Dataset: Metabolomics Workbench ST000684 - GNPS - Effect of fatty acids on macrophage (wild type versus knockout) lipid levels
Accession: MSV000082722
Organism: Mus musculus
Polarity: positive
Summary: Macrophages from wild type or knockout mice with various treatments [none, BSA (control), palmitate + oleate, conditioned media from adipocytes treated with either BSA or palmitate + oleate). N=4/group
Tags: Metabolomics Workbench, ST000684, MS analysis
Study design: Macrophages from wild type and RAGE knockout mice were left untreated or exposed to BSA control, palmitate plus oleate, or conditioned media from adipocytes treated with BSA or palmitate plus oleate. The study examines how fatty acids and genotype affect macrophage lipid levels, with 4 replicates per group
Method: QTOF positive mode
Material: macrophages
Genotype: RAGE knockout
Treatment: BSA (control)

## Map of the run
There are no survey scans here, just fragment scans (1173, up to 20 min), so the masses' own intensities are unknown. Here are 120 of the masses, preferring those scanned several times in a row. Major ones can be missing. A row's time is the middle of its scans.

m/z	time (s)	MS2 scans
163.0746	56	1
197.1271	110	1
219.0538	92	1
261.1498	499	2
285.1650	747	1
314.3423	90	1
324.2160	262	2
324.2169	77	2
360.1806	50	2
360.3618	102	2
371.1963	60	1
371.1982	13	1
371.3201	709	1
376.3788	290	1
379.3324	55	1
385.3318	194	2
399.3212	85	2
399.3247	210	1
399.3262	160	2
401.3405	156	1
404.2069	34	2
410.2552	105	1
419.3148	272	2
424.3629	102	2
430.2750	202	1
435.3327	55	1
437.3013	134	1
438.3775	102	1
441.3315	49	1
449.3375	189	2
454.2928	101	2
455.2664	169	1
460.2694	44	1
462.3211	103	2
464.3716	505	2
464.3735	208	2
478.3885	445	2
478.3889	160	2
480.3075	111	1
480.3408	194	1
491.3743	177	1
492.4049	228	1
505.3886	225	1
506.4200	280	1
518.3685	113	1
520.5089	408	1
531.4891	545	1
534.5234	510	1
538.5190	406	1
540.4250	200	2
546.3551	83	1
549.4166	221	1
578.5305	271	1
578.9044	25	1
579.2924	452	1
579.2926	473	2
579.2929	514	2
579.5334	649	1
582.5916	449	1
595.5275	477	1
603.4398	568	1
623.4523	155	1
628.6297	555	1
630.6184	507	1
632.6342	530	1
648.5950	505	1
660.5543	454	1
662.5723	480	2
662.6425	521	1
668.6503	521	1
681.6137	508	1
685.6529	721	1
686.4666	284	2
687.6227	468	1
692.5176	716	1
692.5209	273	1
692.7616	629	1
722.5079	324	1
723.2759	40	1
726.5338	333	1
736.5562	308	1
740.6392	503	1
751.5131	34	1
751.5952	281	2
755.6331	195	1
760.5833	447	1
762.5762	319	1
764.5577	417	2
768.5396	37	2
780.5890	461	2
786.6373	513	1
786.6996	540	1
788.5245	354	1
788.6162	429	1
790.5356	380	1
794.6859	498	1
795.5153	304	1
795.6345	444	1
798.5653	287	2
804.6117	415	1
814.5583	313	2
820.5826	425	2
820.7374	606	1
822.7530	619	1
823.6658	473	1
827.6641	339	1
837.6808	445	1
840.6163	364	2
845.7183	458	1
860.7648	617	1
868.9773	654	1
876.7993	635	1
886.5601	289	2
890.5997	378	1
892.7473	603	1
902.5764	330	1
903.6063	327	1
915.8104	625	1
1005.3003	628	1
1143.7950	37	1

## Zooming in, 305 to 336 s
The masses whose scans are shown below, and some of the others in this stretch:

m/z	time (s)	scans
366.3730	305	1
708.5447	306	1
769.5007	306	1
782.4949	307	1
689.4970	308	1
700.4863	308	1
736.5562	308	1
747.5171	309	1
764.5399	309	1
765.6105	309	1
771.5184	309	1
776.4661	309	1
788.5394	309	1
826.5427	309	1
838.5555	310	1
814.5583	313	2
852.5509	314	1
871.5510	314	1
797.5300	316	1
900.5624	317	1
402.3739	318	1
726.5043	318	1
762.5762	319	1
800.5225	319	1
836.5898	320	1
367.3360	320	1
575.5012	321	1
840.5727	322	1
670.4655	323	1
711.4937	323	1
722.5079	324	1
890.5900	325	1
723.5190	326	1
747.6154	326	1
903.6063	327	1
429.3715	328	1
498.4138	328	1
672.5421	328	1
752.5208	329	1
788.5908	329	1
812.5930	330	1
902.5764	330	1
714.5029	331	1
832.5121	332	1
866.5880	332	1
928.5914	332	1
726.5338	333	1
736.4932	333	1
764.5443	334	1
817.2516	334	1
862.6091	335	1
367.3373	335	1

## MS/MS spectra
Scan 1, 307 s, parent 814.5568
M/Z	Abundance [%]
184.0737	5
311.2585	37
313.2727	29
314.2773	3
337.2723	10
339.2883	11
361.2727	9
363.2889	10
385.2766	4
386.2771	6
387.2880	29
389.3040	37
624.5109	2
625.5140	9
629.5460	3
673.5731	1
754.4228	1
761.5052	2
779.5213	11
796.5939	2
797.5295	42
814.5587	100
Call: Ion C44H81NO10P+, likely [M+NH4]+ of C44H77O10P; structure open. Confidence 0.92. Class: Glycerophospholipids.
Peaks:
  814.5587: precursor
  797.5295: C44H78O10P+ (NH3 lost)
  779.5213: C44H76O9P+ (H2O + NH3 lost)
  761.5052: C44H74O8P+ (2 H2O + NH3 lost)
  629.5460: C41H73O4+
  624.5109: C37H71NO4P+
  389.3040: C25H41O3+
  387.2880: C25H39O3+
  385.2766: C28H35N+•
  363.2889: C23H39O3+
  361.2727: C23H37O3+
  339.2883: C21H39O3+
  337.2723: C21H37O3+
  313.2727: C19H37O3+
  311.2585: C19H35O3+
  184.0737: C5H15NO4P+

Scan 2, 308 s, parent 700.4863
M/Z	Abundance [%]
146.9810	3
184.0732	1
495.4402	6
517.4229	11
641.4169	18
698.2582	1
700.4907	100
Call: A weak lead: PC 28:0, C36H72NO8P, [M+Na]+. Confidence 0.65.
Peaks:
  700.4907: precursor
  641.4169: C33H63NaO8P+ (C3H9N lost)
  146.9810: C2H5NaO4P+

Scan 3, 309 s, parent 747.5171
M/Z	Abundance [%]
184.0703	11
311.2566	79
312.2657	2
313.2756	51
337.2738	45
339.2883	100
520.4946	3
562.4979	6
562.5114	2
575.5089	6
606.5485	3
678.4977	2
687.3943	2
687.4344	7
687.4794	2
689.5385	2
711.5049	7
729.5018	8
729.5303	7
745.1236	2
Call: Ion C40H76O10P+, likely [M+H]+ of C40H75O10P; structure open. Confidence 0.95. Class: Glycerophospholipids.
Peaks:
  729.5018: C40H74O9P+ (H2O lost)
  339.2883: C21H39O3+
  337.2738: C21H37O3+
  311.2566: C19H35O3+

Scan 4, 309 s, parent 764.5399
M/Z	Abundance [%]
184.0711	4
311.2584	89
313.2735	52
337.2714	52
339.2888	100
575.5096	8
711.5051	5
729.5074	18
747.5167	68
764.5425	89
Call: Elutes with scan 3, and the two masses fit one molecule, C40H75O10P, as [M+H]+ there and [M+NH4]+ here. The ion is then C40H79NO10P+.
Peaks:
  764.5425: precursor
  747.5167: C40H76O10P+ (NH3 lost)
  729.5074: C40H74O9P+ (H2O + NH3 lost)
  339.2888: C21H39O3+
  337.2714: C21H37O3+
  313.2735: C19H37O3+
  311.2584: C19H35O3+

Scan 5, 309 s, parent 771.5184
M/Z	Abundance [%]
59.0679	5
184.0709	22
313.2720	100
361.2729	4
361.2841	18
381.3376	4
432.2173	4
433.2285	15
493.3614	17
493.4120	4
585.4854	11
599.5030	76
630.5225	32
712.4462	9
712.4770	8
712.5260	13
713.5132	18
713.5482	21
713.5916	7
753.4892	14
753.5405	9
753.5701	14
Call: Ion C42H76O10P+, likely [M+H]+ of C42H75O10P; structure open. Confidence 0.78. Class: Glycerophospholipids.
Peaks:
  713.5132: C40H74O8P+ (C2H2O2 lost)
  630.5225: C40H70O5+•
  599.5030: C39H67O4+
  585.4854: C38H65O4+
  493.4120: C27H57O7+
  493.3614: C26H54O6P+
  361.2841: C20H42O3P+
  361.2729: C23H37O3+
  313.2720: C19H37O3+

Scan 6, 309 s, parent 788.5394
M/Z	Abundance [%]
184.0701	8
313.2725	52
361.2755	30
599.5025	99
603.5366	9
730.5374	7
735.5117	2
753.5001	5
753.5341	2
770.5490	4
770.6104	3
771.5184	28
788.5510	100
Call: Elutes with scan 5, and together they fit one molecule, C42H75O10P, as [M+H]+ there and [M+NH4]+ here. The ion is then C42H79NO10P+.
Peaks:
  788.5510: precursor
  771.5184: C42H76O10P+ (NH3 lost)
  753.5001: C42H74O9P+ (H2O + NH3 lost)
  730.5374: C40H77NO8P+ (C2H2O2 lost)
  603.5366: C39H71O4+
  599.5025: C39H67O4+
  313.2725: C19H37O3+

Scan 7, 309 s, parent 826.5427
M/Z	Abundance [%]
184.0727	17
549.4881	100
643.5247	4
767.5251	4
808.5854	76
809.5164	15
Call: Lipid: PI 32:1 (C41H77O13P, [M+NH4]+). Sum composition; the individual chains are not resolved.
Peaks:
  809.5164: C41H78O13P+ (NH3 lost)
  549.4881: C35H65O4+

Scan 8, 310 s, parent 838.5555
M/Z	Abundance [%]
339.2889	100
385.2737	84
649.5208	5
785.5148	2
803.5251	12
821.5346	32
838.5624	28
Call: Ion formula probably C46H81NO10P+.
Peaks:
  838.5624: precursor
  821.5346: C46H78O10P+ (NH3 lost)
  803.5251: C46H76O9P+ (H2O + NH3 lost)
  385.2737: C25H37O3+
  339.2889: C21H39O3+

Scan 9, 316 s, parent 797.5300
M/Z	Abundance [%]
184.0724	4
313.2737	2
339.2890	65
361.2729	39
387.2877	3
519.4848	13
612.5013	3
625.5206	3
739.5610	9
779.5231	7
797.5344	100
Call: Appears at about the same time as scan 1, and the two masses fit one molecule, C44H77O10P, as [M+NH4]+ there and [M+H]+ here. The ion is then C44H78O10P+.
Peaks:
  797.5344: precursor
  779.5231: C44H76O9P+ (H2O lost)
  625.5206: C41H69O4+
  387.2877: C25H39O3+
  361.2729: C23H37O3+
  339.2890: C21H39O3+

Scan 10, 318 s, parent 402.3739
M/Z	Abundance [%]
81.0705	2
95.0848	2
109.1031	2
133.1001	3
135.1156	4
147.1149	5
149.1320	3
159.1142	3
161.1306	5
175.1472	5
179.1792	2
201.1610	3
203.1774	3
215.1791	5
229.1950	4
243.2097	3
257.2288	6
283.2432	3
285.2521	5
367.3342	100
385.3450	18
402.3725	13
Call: Composition C27H48NO+; not identified further. Confidence 1.00. Class: Steroids and steroid derivatives.
Peaks:
  402.3725: precursor
  385.3450: C27H45O+ (NH3 lost)
  367.3342: C27H43+ (H2O + NH3 lost)
  215.1791: C16H23+
  175.1472: C13H19+

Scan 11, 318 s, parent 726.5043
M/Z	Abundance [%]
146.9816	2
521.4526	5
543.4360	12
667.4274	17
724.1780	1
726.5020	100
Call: [M+Na]+ of PC 30:1, C38H74NO8P. Confidence 0.98.
Peaks:
  726.5020: precursor
  667.4274: C35H65NaO8P+ (C3H9N lost)
  543.4360: C33H60NaO4+
  146.9816: C2H5NaO4P+

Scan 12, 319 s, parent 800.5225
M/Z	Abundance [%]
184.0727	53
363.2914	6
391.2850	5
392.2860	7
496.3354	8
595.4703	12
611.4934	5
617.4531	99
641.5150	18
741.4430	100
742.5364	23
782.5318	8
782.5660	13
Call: A weak lead: PC 36:6, C44H76NO8P, [M+Na]+. Confidence 0.59.
Peaks:
  741.4430: C41H67NaO8P+ (C3H9N lost)
  391.2850: C24H39O4+

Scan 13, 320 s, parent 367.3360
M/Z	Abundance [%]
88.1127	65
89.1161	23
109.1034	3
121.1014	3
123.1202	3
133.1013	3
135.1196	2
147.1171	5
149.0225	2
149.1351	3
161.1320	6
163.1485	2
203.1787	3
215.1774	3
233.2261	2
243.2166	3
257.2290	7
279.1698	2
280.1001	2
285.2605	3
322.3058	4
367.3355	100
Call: Low-mass fragments fit 161.1320 C12H17+, 147.1171 C11H15+, 88.1127 C5H14N+.

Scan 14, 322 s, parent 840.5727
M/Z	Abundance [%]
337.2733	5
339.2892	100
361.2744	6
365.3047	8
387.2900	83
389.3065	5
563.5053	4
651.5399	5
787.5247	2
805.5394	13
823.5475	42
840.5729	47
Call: Ion C46H83NO10P+, likely [M+NH4]+ of C46H79O10P; structure open. Confidence 0.99. Class: Glycerophospholipids.
Peaks:
  840.5729: precursor
  823.5475: C46H80O10P+ (NH3 lost)
  805.5394: C46H78O9P+ (H2O + NH3 lost)
  387.2900: C25H39O3+
  365.3047: C23H41O3+
  361.2744: C23H37O3+
  339.2892: C21H39O3+
  337.2733: C21H37O3+

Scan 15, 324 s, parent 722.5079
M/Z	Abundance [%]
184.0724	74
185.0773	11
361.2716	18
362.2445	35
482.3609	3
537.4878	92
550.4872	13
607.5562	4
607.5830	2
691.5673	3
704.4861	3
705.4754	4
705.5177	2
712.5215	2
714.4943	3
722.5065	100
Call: The ion is best explained as C41H73NO7P+.
Peaks:
  722.5065: precursor
  537.4878: C34H65O4+
  362.2445: C18H37NO4P+
  361.2716: C23H37O3+
  184.0724: C5H15NO4P+

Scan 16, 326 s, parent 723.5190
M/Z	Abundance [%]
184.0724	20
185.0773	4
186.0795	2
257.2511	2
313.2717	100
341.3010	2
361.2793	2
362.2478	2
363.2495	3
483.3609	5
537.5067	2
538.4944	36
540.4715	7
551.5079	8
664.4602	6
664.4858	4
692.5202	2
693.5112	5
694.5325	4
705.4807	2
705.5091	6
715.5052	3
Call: Ion formula probably C38H76O10P+.
Peaks:
  705.5091: C38H74O9P+ (H2O lost)
  313.2717: C19H37O3+

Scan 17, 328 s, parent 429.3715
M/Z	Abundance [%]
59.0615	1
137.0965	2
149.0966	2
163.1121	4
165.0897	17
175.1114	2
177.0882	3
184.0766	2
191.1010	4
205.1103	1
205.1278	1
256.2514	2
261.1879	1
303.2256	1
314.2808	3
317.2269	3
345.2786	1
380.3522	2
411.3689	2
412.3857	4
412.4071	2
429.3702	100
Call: Composition C29H49O2+; not identified further. Confidence 0.95.
Peaks:
  429.3702: precursor
  345.2786: C23H37O2+ (C6H12 lost)
  175.1114: C12H15O+
  165.0897: C10H13O2+
  163.1121: C11H15O+
  149.0966: C10H13O+
  137.0965: C9H13O+

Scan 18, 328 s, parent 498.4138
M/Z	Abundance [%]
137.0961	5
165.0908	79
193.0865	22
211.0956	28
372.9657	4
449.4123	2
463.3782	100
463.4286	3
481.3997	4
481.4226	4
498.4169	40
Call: Ion C29H56NO5+, likely [M+NH4]+ of C29H52O5; structure open. Confidence 0.98.
Peaks:
  498.4169: precursor
  463.3782: C29H51O4+ (H2O + NH3 lost)
  211.0956: C11H15O4+
  193.0865: C11H13O3+
  165.0908: C10H13O2+
  137.0961: C9H13O+

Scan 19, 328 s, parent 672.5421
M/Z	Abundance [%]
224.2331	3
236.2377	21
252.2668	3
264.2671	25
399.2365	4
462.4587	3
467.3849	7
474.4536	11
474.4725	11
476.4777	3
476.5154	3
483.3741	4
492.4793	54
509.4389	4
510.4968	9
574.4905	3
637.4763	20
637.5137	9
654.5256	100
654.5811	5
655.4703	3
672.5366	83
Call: Probably HexCer 32:1;O2, C38H73NO8, as [M+H]+. Confidence 0.75.
Peaks:
  672.5366: precursor
  654.5256: C38H72NO7+ (H2O lost)
  492.4793: C32H62NO2+
  474.4536: C28H60NO4+
  264.2671: C18H34N+
  236.2377: C16H30N+

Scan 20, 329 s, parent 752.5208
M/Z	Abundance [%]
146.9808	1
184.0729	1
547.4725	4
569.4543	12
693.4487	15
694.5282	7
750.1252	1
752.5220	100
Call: Ion C40H76NNaO8P+, likely [M+Na]+ of C40H76NO8P; structure open. Confidence 0.97. Class: Glycerophospholipids.
Peaks:
  752.5220: precursor
  693.4487: C37H67NaO8P+ (C3H9N lost)
  146.9808: C2H5NaO4P+

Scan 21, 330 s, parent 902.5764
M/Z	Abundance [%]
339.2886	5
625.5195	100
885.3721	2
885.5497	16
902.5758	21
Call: Ion C47H85NO13P+, likely [M+NH4]+ of C47H81O13P; structure open. Confidence 1.00. Class: Glycerophospholipids.
Peaks:
  902.5758: precursor
  885.5497: C47H82O13P+ (NH3 lost)
  339.2886: C21H39O3+

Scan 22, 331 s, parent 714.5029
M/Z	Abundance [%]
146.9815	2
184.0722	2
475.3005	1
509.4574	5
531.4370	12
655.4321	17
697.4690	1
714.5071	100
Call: Ion C37H74NNaO8P+, likely [M+Na]+ of C37H74NO8P; structure open. Confidence 0.97. Class: Glycerophospholipids.
Peaks:
  714.5071: precursor
  655.4321: C34H65NaO8P+ (C3H9N lost)
  509.4574: C32H61O4+
  146.9815: C2H5NaO4P+

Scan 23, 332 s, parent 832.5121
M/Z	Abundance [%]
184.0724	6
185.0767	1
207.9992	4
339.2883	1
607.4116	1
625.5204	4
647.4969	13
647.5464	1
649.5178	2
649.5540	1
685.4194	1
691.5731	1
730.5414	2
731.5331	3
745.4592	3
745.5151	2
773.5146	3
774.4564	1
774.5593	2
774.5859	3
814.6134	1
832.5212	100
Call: Lipid: PS 40:8 (C46H74NO10P, [M+H]+). Only the total of carbons and double bonds is known.
Peaks:
  745.5151: C44H74O7P+ (C2HNO3 lost)
  685.4194: C40H62O7P+
  649.5540: C44H73O3+
  649.5178: C43H69O4+
  625.5204: C41H69O4+
  607.4116: C35H60O6P+
  339.2883: C21H39O3+
  207.9992: C5H7NO6P+

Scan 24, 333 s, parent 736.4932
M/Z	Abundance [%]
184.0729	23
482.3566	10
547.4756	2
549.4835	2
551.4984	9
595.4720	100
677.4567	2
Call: Composition C41H71NO8P+; not identified further. Confidence 0.99. Class: Glycerophospholipids.
Peaks:
  595.4720: C39H63O4+
  184.0729: C5H15NO4P+

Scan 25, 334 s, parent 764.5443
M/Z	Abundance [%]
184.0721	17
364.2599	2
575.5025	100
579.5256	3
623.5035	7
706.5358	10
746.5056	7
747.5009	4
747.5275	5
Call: PG 34:2, C40H75O10P, [M+NH4]+; phosphatidylglycerol (or its isomer BMP) by its class-specific fragments. Only the total of carbons and double bonds is known.
Peaks:
  706.5358: C38H77NO8P+ (C2H2O2 lost)
  575.5025: C37H67O4+

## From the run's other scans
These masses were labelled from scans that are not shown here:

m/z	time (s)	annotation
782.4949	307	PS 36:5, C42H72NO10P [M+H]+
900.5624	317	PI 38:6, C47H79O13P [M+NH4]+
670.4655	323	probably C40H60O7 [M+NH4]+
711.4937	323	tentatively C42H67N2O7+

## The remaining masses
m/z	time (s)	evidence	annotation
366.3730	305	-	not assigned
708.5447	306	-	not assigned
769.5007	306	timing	probably [M+Na]+ of the molecule that gives 747.5171 (C40H75O10P)
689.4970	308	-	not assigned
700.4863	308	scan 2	tentatively PC 28:0, C36H72NO8P [M+Na]+
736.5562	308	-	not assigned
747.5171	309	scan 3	probably C40H75O10P [M+H]+
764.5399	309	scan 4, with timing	probably [M+NH4]+ of the molecule that gives 747.5171 (C40H75O10P)
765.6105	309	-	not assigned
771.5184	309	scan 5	probably C42H75O10P [M+H]+
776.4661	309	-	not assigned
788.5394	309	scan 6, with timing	probably [M+NH4]+ of the molecule that gives 771.5184 (C42H75O10P)
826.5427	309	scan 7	PI 32:1, C41H77O13P [M+NH4]+
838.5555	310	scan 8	tentatively C46H81NO10P+
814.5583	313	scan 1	probably C44H77O10P [M+NH4]+
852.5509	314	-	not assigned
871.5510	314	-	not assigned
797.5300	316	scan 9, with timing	probably [M+H]+ of the molecule that gives 814.5583 (C44H77O10P)
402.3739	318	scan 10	C27H48NO+
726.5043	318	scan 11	PC 30:1, C38H74NO8P [M+Na]+
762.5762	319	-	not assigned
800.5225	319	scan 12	tentatively PC 36:6, C44H76NO8P [M+Na]+
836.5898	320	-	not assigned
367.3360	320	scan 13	not assigned
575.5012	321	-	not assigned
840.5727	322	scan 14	probably C46H79O10P [M+NH4]+
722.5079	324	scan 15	C41H73NO7P+
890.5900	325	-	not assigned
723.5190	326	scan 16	tentatively C38H76O10P+
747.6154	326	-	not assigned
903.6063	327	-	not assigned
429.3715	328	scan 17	C29H49O2+
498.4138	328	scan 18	probably C29H52O5 [M+NH4]+
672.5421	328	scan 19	likely HexCer 32:1;O2, C38H73NO8 [M+H]+
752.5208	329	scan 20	probably C40H76NO8P [M+Na]+
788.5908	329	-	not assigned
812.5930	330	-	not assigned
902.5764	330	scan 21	probably C47H81O13P [M+NH4]+
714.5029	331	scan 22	probably C37H74NO8P [M+Na]+
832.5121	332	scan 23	PS 40:8, C46H74NO10P [M+H]+
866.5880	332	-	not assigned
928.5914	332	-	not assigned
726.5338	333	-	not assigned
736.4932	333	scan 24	C41H71NO8P+
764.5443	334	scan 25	PG 34:2 or its isomer BMP, C40H75O10P [M+NH4]+
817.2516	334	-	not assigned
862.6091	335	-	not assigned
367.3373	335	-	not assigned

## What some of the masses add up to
- At 309 s, 3 masses probably come from one molecule, C40H75O10P: 747.5171 [M+H]+, 769.5007 [M+Na]+ and 764.5399 [M+NH4]+.
- At 309 s, 2 masses probably come from one molecule, C42H75O10P: 771.5184 [M+H]+ and 788.5394 [M+NH4]+.
- At 313 s, 2 masses probably come from one molecule, C44H77O10P: 814.5583 [M+NH4]+ and 797.5300 [M+H]+.